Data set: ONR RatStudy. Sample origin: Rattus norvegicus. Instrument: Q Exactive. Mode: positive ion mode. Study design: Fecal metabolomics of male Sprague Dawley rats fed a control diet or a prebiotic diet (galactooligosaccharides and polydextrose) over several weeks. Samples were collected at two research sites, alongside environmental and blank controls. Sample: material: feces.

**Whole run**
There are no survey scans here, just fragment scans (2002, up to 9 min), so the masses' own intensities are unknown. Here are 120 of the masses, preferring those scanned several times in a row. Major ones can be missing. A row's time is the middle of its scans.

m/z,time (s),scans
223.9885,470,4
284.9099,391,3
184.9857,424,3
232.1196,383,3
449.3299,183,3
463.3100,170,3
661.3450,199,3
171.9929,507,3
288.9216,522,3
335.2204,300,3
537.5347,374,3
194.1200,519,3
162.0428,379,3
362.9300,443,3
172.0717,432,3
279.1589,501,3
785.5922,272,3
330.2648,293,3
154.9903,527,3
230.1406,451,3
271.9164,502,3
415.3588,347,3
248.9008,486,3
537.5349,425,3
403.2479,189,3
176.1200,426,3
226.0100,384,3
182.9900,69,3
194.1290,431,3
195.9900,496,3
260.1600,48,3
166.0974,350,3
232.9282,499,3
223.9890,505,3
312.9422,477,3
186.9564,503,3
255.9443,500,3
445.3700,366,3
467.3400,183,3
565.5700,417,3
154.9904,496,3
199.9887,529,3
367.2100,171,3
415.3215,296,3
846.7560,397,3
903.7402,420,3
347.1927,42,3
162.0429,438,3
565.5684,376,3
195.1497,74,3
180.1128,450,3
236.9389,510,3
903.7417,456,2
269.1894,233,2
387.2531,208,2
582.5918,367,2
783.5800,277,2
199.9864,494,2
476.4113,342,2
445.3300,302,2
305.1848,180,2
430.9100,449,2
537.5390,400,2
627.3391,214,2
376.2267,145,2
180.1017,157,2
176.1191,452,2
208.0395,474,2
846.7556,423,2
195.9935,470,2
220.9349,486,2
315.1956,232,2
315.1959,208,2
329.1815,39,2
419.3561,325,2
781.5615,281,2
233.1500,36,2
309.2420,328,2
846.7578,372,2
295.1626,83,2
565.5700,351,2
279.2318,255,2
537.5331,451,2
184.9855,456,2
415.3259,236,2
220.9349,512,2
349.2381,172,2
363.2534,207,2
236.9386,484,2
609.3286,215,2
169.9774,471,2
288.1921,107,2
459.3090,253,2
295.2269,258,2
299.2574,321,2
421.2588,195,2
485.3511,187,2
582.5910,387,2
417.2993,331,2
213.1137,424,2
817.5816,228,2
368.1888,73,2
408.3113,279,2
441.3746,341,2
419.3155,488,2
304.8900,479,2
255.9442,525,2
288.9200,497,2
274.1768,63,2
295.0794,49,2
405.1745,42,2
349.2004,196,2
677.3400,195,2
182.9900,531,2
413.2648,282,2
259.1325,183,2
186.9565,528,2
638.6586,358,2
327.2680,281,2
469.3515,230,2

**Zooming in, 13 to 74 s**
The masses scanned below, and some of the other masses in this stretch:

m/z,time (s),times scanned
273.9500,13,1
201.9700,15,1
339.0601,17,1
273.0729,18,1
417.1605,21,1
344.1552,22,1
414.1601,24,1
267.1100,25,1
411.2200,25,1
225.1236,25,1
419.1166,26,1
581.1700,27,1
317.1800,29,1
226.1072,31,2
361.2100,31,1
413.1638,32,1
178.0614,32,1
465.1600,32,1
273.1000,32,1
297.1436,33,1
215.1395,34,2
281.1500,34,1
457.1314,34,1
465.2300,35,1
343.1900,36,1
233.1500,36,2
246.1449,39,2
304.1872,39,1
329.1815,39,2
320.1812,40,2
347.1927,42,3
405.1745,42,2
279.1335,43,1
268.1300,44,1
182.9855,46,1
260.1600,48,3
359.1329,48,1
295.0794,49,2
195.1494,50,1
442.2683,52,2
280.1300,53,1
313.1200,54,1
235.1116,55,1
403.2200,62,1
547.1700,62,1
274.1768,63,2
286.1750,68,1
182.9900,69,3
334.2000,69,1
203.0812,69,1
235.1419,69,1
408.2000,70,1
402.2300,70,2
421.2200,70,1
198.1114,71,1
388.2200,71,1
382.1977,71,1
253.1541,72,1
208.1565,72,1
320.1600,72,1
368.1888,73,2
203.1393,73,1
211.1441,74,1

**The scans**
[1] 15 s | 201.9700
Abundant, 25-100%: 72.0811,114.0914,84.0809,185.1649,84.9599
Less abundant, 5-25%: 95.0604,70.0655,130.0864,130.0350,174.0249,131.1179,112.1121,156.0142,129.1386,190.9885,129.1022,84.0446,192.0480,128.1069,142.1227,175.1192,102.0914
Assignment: No formula scored well. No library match.

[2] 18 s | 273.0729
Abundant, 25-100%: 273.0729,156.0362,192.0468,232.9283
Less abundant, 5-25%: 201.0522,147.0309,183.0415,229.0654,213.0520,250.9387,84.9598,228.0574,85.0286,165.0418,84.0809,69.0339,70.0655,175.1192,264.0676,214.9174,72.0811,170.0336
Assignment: Mass differences fit C2H4O2 to 213.0520. By mass alone: 85.0286 C4H5O2+, 84.0809 C5H10N+, 72.0811 C4H10N+, 70.0655 C4H8N+, 69.0339 C4H5O+. Often a marker: 84.0809 (lysine or pipecolate immonium), 70.0655 (proline immonium); isomers are possible. No formula scored well. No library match.

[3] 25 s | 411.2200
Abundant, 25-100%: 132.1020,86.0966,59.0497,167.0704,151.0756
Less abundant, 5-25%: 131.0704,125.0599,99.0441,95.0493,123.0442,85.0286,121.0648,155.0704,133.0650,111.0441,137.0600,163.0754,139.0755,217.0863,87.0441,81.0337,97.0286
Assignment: By mass alone: 87.0441 C4H7O2+, 86.0966 C5H12N+, 85.0286 C4H5O2+, 59.0497 C3H7O+. Often a marker: 86.0966 (leucine or isoleucine immonium); isomers are possible. No formula scored well. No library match.

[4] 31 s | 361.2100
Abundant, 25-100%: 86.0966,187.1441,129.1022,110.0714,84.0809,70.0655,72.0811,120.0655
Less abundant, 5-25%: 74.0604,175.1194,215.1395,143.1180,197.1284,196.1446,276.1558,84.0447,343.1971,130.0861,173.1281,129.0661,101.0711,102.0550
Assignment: Tentatively Leu-Gln-Thr, CC(C)CC(N)C(=O)NC(CCC(N)=O)C(=O)NC(C(=O)O)C(C)O or a related isomer (C15H28N4O6, [M+H]+). Confidence 0.52.
Assigned peaks:
343.1971 C15H27N4O5+ loss of H2O
276.1558 C11H22N3O5+ loss of C4H7NO
215.1395 C10H19N2O3+
197.1284 C10H17N2O2+
196.1446 C10H18N3O+
187.1441 C9H19N2O2+
175.1194 C6H15N4O2+
173.1281 C8H17N2O2+
143.1180 C7H15N2O+
130.0861 C6H12NO2+
129.1022 C6H13N2O+
129.0661 C5H9N2O2+
120.0655 C4H10NO3+
110.0714 C5H8N3+
102.0550 C4H8NO2+
101.0711 C4H9N2O+
86.0966 C5H12N+
84.0809 C5H10N+
84.0447 C4H6NO+
74.0604 C3H8NO+
72.0811 C4H10N+
70.0655 C4H8N+
Candidates for C15H28N4O6 [M+H]+, with the chance of each:
Leu-Gln-Thr, CC(C)CC(N)C(=O)NC(CCC(N)=O)C(=O)NC(C(=O)O)C(C)O (0.33)
Leu-Thr-Gln, CC(C)CC(N)C(=O)NC(C(=O)NC(CCC(N)=O)C(=O)O)C(C)O (0.05)
Ile-Gln-Thr, CCC(C)C(N)C(=O)NC(CCC(N)=O)C(=O)NC(C(=O)O)C(C)O (0.05)
other (0.57)

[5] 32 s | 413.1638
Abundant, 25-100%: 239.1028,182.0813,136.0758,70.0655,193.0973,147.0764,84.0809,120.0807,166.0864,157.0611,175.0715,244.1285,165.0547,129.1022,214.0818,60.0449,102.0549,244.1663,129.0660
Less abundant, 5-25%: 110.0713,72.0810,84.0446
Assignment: By mass alone: 147.0764 C5H11N2O3+, 129.0660 C5H9N2O2+, 120.0807 C8H10N+, 102.0549 C4H8NO2+, 84.0809 C5H10N+, 84.0446 C4H6NO+, 72.0810 C4H10N+, 70.0655 C4H8N+, 60.0449 C2H6NO+. Often a marker: 120.0807 (phenylalanine immonium), 84.0809 (lysine or pipecolate immonium), 84.0446 (glutamate or glutamine fragment); isomers are possible. Ranked ion formulas (unconfirmed): C15H26N4NaO8+, score 0.09. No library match.

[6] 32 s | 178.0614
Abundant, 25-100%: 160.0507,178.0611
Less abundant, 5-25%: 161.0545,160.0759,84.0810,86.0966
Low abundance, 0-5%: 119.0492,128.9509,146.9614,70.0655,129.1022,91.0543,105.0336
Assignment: Ion C8H8N3O2+, likely [M+H]+ of C8H7N3O2; structure open. Confidence 0.74.
Assigned peaks:
178.0611 C8H8N3O2+ (precursor)
160.0507 C8H6N3O+ loss of H2O

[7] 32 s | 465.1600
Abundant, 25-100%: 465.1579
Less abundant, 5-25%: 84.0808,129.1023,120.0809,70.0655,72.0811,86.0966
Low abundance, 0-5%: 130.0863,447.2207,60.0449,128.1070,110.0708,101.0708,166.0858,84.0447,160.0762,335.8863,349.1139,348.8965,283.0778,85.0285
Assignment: Best ion formula, uncertain: C18H26N4NaO9+. Another ion of the same compound would help confirm this. Confidence 0.70.
Assigned peaks:
465.1579 C18H26N4NaO9+ (precursor)
166.0858 C9H12NO2+
160.0762 C10H10NO+
130.0863 C6H12NO2+
129.1023 C6H13N2O+
128.1070 C7H14NO+
120.0809 C8H10N+
110.0708 C5H8N3+
101.0708 C4H9N2O+
86.0966 C5H12N+
85.0285 C4H5O2+
84.0808 C5H10N+
84.0447 C4H6NO+
72.0811 C4H10N+
70.0655 C4H8N+
60.0449 C2H6NO+

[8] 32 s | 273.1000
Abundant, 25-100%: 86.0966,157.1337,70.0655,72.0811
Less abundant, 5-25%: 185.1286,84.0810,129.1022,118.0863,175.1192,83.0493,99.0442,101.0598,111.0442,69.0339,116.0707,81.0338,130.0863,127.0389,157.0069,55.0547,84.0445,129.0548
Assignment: Ranked ion formulas (unconfirmed): C10H17N4O3S+, score 0.53; C11H18N2O4P+, score 0.12; C12H18ClN2O3+, score 0.12. Top candidate: [M+H]+ of C10H16N4O3S. Under C10H17N4O3S+: assigned ions: 185.1286 C9H17N2O2+, 175.1192 C6H15N4O2+, 157.1337 C8H17N2O+, 157.0069 C5H5N2O2S+, 130.0863 C6H12NO2+, 129.1022 C6H13N2O+, 129.0548 C6H9O3+, 127.0389 C6H7O3+, 118.0863 C5H12NO2+, 116.0707 C5H10NO2+, 111.0442 C6H7O2+, 101.0598 C5H9O2+, 99.0442 C5H7O2+, 86.0966 C5H12N+, 84.0810 C5H10N+, 84.0445 C4H6NO+, 83.0493 C5H7O+, 81.0338 C5H5O+, 72.0811 C4H10N+, 70.0655 C4H8N+, 69.0339 C4H5O+, 55.0547 C4H7+. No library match.

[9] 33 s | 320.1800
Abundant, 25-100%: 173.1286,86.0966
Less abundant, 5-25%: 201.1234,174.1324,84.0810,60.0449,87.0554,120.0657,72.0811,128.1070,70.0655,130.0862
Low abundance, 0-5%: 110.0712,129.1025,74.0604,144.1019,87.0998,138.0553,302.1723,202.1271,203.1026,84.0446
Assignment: Ion C13H26N3O6+, likely [M+H]+ of C13H25N3O6; structure open. Confidence 0.95. Likely class: Polypeptides.
Assigned peaks:
201.1234 C9H17N2O3+
173.1286 C8H17N2O2+
130.0862 C6H12NO2+
129.1025 C6H13N2O+
128.1070 C7H14NO+
120.0657 C4H10NO3+
110.0712 C5H8N3+
87.0554 C3H7N2O+
86.0966 C5H12N+
84.0810 C5H10N+
72.0811 C4H10N+
70.0655 C4H8N+
60.0449 C2H6NO+

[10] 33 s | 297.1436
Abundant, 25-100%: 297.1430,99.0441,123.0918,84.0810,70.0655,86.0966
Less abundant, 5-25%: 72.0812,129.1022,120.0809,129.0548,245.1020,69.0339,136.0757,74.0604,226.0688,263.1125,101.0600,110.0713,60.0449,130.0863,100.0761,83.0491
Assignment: By mass alone: 123.0918 C7H11N2+, 120.0809 C8H10N+, 101.0600 C5H9O2+, 100.0761 C5H10NO+, 86.0966 C5H12N+, 84.0810 C5H10N+, 74.0604 C3H8NO+, 72.0812 C4H10N+, 70.0655 C4H8N+, 69.0339 C4H5O+, 60.0449 C2H6NO+. Often a marker: 120.0809 (phenylalanine immonium), 86.0966 (leucine or isoleucine immonium), 84.0810 (lysine or pipecolate immonium); isomers are possible. Ranked ion formulas (unconfirmed): C14H21N2O5+, score 0.16. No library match.

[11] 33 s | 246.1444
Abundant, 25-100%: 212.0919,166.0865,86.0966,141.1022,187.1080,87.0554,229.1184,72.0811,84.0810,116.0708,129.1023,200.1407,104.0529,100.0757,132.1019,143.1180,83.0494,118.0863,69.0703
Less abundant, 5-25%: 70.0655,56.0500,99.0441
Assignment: Ion C10H20N3O4+, likely [M+H]+ of C10H19N3O4; structure open. Confidence 0.83. Likely class: Carboxylic acids and derivatives. A better scan would help confirm this.
Assigned peaks:
229.1184 C10H17N2O4+ loss of NH3
200.1407 C9H18N3O2+ loss of CH2O2
187.1080 C8H15N2O3+ loss of C2H5NO
166.0865 C9H12NO2+
143.1180 C7H15N2O+
141.1022 C7H13N2O+
132.1019 C6H14NO2+
129.1023 C6H13N2O+
118.0863 C5H12NO2+
116.0708 C5H10NO2+
100.0757 C5H10NO+
99.0441 C5H7O2+
87.0554 C3H7N2O+
86.0966 C5H12N+
84.0810 C5H10N+
83.0494 C5H7O+
72.0811 C4H10N+
70.0655 C4H8N+
69.0703 C5H9+
56.0500 C3H6N+
Candidates for C10H19N3O4 [M+H]+, with the chance of each:
Asparaginyl-Isoleucine, CCC(C)C(NC(=O)C(N)CC(N)=O)C(=O)O (0.06)
Asn-Leu, CC(C)CC(NC(=O)C(N)CC(N)=O)C(=O)O (0.04)
other (0.90)

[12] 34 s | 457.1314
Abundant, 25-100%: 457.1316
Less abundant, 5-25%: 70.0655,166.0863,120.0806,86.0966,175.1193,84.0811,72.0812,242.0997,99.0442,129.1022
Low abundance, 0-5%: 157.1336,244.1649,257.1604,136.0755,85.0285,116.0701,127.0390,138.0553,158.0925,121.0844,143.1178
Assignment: By mass alone: 138.0553 C7H8NO2+, 120.0806 C8H10N+, 116.0701 C5H10NO2+, 86.0966 C5H12N+, 85.0285 C4H5O2+, 84.0811 C5H10N+, 72.0812 C4H10N+, 70.0655 C4H8N+. Often a marker: 120.0806 (phenylalanine immonium), 86.0966 (leucine or isoleucine immonium), 84.0811 (lysine or pipecolate immonium); isomers are possible. No formula scored well. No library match.

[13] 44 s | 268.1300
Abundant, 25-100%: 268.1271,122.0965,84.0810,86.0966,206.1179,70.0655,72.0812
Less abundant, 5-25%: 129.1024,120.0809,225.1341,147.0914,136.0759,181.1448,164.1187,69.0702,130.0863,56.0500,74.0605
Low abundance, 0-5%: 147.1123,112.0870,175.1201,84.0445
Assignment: By mass alone: 147.1123 C6H15N2O2+, 147.0914 C9H11N2+, 122.0965 C8H12N+, 120.0809 C8H10N+, 86.0966 C5H12N+, 84.0810 C5H10N+, 84.0445 C4H6NO+, 74.0605 C3H8NO+, 72.0812 C4H10N+, 70.0655 C4H8N+, 69.0702 C5H9+, 56.0500 C3H6N+. Often a marker: 120.0809 (phenylalanine immonium), 86.0966 (leucine or isoleucine immonium), 84.0810 (lysine or pipecolate immonium); isomers are possible. Ranked ion formulas (unconfirmed): C12H18N3O4+, score 0.12. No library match.

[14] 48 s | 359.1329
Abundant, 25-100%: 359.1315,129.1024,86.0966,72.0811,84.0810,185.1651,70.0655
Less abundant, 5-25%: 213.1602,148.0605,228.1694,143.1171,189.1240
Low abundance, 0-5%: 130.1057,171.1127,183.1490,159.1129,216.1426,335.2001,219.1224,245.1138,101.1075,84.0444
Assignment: By mass alone: 86.0966 C5H12N+, 84.0810 C5H10N+, 72.0811 C4H10N+, 70.0655 C4H8N+. Often a marker: 86.0966 (leucine or isoleucine immonium), 84.0810 (lysine or pipecolate immonium), 70.0655 (proline immonium); isomers are possible. No formula scored well. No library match.

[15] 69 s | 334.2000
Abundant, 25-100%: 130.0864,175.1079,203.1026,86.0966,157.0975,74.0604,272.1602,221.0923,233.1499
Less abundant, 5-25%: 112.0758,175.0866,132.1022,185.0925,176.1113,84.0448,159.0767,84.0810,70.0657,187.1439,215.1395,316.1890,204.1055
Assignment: Tentatively Thr-Thr-Leu, CC(C)CC(NC(=O)C(NC(=O)C(N)C(C)O)C(C)O)C(=O)O or a related isomer (C14H27N3O6, [M+H]+). Confidence 0.51.
Assigned peaks:
316.1890 C14H26N3O5+ loss of H2O
272.1602 C12H22N3O4+ loss of C2H6O2
233.1499 C10H21N2O4+
221.0923 C11H13N2O3+
215.1395 C10H19N2O3+
203.1026 C8H15N2O4+
187.1439 C9H19N2O2+
185.0925 C8H13N2O3+
175.1079 C7H15N2O3+
175.0866 C10H11N2O+
159.0767 C6H11N2O3+
157.0975 C7H13N2O2+
132.1022 C6H14NO2+
130.0864 C6H12NO2+
112.0758 C6H10NO+
86.0966 C5H12N+
84.0810 C5H10N+
84.0448 C4H6NO+
74.0604 C3H8NO+
70.0657 C4H8N+
Candidates for C14H27N3O6 [M+H]+, with the chance of each:
Thr-Thr-Leu, CC(C)CC(NC(=O)C(NC(=O)C(N)C(C)O)C(C)O)C(=O)O (0.19)
Thr-Thr-Ile, CCC(C)C(NC(=O)C(NC(=O)C(N)C(C)O)C(C)O)C(=O)O (0.07)
other (0.74)

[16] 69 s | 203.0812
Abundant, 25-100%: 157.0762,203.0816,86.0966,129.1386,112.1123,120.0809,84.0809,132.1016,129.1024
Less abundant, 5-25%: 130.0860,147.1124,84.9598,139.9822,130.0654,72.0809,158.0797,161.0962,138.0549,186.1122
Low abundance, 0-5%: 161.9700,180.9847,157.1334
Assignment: Best ion formula, uncertain: C11H11N2O2+. A better scan would help confirm this. Some main peaks are unassigned, so the spectrum may be mixed.

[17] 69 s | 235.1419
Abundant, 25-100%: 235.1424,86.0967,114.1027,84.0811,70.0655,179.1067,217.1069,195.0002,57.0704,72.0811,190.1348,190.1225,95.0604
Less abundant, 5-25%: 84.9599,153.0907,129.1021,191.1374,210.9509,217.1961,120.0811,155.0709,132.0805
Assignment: By mass alone: 132.0805 C9H10N+, 95.0604 C5H7N2+, 86.0967 C5H12N+, 84.0811 C5H10N+, 72.0811 C4H10N+, 70.0655 C4H8N+, 57.0704 C4H9+. Often a marker: 86.0967 (leucine or isoleucine immonium), 84.0811 (lysine or pipecolate immonium), 70.0655 (proline immonium); isomers are possible. No formula scored well. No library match.

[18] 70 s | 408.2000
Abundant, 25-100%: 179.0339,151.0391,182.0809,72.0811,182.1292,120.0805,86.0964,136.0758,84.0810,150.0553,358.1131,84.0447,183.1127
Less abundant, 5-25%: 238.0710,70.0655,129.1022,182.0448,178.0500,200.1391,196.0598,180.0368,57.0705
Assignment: Best ion formula, uncertain: C16H30N3O9+. A better scan would help confirm this. Confidence 0.51.
Assigned peaks:
200.1391 C9H18N3O2+
196.0598 C9H10NO4+
183.1127 C9H15N2O2+
182.1292 C9H16N3O+
182.0809 C9H12NO3+
182.0448 C8H8NO4+
179.0339 C9H7O4+
178.0500 C9H8NO3+
151.0391 C8H7O3+
150.0553 C8H8NO2+
136.0758 C8H10NO+
129.1022 C6H13N2O+
120.0805 C8H10N+
86.0964 C5H12N+
84.0810 C5H10N+
84.0447 C4H6NO+
72.0811 C4H10N+
70.0655 C4H8N+
57.0705 C4H9+

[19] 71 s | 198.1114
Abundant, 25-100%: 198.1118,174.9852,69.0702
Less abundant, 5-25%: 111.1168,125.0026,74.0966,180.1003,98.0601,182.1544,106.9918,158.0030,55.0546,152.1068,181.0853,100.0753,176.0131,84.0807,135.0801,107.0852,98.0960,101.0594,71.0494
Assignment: Best ion formula, uncertain: C10H16NO3+. Confidence 0.78.
Assigned peaks:
198.1118 C10H16NO3+ (precursor)
181.0853 C10H13O3+ loss of NH3
152.1068 C9H14NO+ loss of CH2O2
135.0801 C9H11O+ loss of CH5NO2
111.1168 C8H15+ loss of C2HNO3
107.0852 C8H11+ loss of C2H5NO3
101.0594 C5H9O2+ loss of C5H7NO
100.0753 C5H10NO+ loss of C5H6O2
98.0960 C6H12N+
98.0601 C5H8NO+
84.0807 C5H10N+
74.0966 C4H12N+
71.0494 C4H7O+
69.0702 C5H9+
55.0546 C4H7+

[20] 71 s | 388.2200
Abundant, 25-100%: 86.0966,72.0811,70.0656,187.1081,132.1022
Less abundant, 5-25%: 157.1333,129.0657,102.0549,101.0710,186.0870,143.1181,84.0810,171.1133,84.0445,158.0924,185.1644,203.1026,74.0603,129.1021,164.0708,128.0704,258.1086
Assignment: Best ion formula, uncertain: C16H30N5O6+. This spectrum alone may not be enough to confirm it. Confidence 0.66.
Assigned peaks:
258.1086 C10H16N3O5+
203.1026 C8H15N2O4+
187.1081 C8H15N2O3+
186.0870 C7H12N3O3+
185.1644 C10H21N2O+
171.1133 C8H15N2O2+
164.0708 C9H10NO2+
158.0924 C6H12N3O2+
157.1333 C8H17N2O+
143.1181 C7H15N2O+
132.1022 C6H14NO2+
129.1021 C6H13N2O+
129.0657 C5H9N2O2+
128.0704 C6H10NO2+
102.0549 C4H8NO2+
101.0710 C4H9N2O+
86.0966 C5H12N+
84.0810 C5H10N+
84.0445 C4H6NO+
74.0603 C3H8NO+
72.0811 C4H10N+
70.0656 C4H8N+
Candidates for C16H29N5O6 [M+H]+, with the chance of each:
Gln-Gln-Leu, CC(C)CC(NC(=O)C(CCC(N)=O)NC(=O)C(N)CCC(N)=O)C(=O)O (0.27)
Gln-Gln-Ile, CCC(C)C(NC(=O)C(CCC(N)=O)NC(=O)C(N)CCC(N)=O)C(=O)O (0.06)
other (0.67)

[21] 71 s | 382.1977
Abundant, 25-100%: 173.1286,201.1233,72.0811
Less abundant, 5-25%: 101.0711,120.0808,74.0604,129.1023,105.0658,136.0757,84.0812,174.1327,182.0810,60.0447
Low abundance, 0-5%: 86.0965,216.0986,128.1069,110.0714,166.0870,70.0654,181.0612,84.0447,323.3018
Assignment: Tentatively Thr-Val-Tyr, CC(C)C(NC(=O)C(N)C(C)O)C(=O)NC(Cc1ccc(O)cc1)C(=O)O or a related isomer (C18H27N3O6, [M+H]+). Confidence 0.52.
Assigned peaks:
216.0986 C8H14N3O4+
201.1233 C9H17N2O3+
182.0810 C9H12NO3+
173.1286 C8H17N2O2+
136.0757 C8H10NO+
129.1023 C6H13N2O+
120.0808 C8H10N+
105.0658 C3H9N2O2+
101.0711 C4H9N2O+
86.0965 C5H12N+
84.0812 C5H10N+
74.0604 C3H8NO+
72.0811 C4H10N+
60.0447 C2H6NO+
Candidates for C18H27N3O6 [M+H]+, with the chance of each:
Thr-Val-Tyr, CC(C)C(NC(=O)C(N)C(C)O)C(=O)NC(Cc1ccc(O)cc1)C(=O)O (0.20)
Val-Thr-Tyr, CC(C)C(N)C(=O)NC(C(=O)NC(Cc1ccc(O)cc1)C(=O)O)C(C)O (0.05)
Ser-Ile-Tyr, CCC(C)C(NC(=O)C(N)CO)C(=O)NC(Cc1ccc(O)cc1)C(=O)O (0.05)
other (0.70)

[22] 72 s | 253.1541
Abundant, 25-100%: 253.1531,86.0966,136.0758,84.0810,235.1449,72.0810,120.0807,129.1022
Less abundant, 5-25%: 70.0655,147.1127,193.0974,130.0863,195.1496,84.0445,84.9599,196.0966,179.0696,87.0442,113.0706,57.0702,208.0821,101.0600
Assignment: Best ion formula, uncertain: C11H22N2NaO3+. Confidence 0.50.
Assigned peaks:
253.1531 C11H22N2NaO3+ (precursor)
195.1496 C11H19N2O+
147.1127 C6H15N2O2+
136.0758 C8H10NO+
130.0863 C6H12NO2+
129.1022 C6H13N2O+
120.0807 C8H10N+
113.0706 C5H9N2O+
101.0600 C5H9O2+
87.0442 C4H7O2+
86.0966 C5H12N+
84.0810 C5H10N+
84.0445 C4H6NO+
72.0810 C4H10N+
70.0655 C4H8N+
57.0702 C4H9+

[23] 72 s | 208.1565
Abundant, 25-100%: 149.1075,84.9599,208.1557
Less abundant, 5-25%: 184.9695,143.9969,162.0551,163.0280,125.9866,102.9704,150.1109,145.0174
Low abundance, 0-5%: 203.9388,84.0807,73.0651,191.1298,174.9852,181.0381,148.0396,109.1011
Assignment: Best ion formula, uncertain: C10H18N5+. This spectrum alone may not be enough to confirm it.

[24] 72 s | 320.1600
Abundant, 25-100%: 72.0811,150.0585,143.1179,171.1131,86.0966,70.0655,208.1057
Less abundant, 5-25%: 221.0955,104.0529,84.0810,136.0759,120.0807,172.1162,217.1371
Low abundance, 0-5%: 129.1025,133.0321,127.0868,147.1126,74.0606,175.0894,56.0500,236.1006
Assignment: Best ion formula, uncertain: C16H22N3O4+. Another ion of the same compound would help confirm this. Confidence 0.66.
Assigned peaks:
221.0955 C14H11N3+•
171.1131 C8H15N2O2+
147.1126 C6H15N2O2+
143.1179 C7H15N2O+
136.0759 C8H10NO+
129.1025 C6H13N2O+
127.0868 C6H11N2O+
120.0807 C8H10N+
86.0966 C5H12N+
84.0810 C5H10N+
72.0811 C4H10N+
70.0655 C4H8N+

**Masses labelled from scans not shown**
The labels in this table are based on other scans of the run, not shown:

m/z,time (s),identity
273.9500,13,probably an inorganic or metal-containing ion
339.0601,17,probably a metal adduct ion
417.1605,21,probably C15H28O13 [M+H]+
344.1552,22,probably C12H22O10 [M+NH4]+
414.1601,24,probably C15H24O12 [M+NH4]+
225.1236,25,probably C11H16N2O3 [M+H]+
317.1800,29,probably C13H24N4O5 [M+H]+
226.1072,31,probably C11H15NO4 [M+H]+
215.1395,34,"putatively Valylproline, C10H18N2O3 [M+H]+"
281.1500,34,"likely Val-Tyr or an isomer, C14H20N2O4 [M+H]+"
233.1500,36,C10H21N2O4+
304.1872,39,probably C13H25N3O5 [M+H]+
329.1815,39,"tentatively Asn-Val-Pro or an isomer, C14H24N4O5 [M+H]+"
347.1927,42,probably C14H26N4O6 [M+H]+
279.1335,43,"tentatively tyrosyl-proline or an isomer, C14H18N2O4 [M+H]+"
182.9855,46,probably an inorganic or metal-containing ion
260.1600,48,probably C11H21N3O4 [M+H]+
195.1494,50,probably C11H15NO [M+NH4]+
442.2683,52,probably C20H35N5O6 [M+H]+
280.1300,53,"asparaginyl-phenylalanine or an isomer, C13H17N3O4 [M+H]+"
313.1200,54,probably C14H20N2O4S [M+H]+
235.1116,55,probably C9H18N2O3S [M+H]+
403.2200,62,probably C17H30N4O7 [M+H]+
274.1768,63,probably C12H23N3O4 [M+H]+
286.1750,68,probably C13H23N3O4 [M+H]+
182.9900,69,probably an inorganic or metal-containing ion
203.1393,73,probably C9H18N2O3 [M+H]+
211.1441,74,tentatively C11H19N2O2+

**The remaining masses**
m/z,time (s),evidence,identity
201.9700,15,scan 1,no label
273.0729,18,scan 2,no label
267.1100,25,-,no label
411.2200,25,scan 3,no label
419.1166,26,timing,probably [M+Na]+ of the molecule that gives 414.1601 (C15H24O12)
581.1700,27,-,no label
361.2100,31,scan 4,"tentatively Leu-Gln-Thr or an isomer, C15H28N4O6 [M+H]+"
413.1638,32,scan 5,no label
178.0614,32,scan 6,probably C8H7N3O2 [M+H]+
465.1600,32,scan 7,tentatively C18H26N4NaO9+
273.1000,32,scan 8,no label
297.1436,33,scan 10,no label
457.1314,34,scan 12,no label
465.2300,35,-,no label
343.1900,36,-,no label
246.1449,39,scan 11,probably C10H19N3O4 [M+H]+
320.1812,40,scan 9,probably C13H25N3O6 [M+H]+
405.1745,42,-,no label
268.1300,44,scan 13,no label
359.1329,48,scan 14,no label
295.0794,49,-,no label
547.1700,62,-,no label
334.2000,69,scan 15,"tentatively Thr-Thr-Leu or an isomer, C14H27N3O6 [M+H]+"
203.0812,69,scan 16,tentatively C11H11N2O2+ (the spectrum may be mixed)
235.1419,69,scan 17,no label
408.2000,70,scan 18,tentatively C16H30N3O9+
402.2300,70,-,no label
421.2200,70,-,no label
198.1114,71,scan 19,tentatively C10H16NO3+
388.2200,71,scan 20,tentatively C16H30N5O6+
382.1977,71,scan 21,"tentatively Thr-Val-Tyr or an isomer, C18H27N3O6 [M+H]+"
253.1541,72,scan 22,tentatively C11H22N2NaO3+
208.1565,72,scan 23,tentatively C10H18N5+
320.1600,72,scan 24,tentatively C16H22N3O4+
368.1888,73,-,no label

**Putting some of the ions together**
- At 24 s, 2 masses probably come from one molecule, C15H24O12: 414.1601 [M+NH4]+ and 419.1166 [M+Na]+.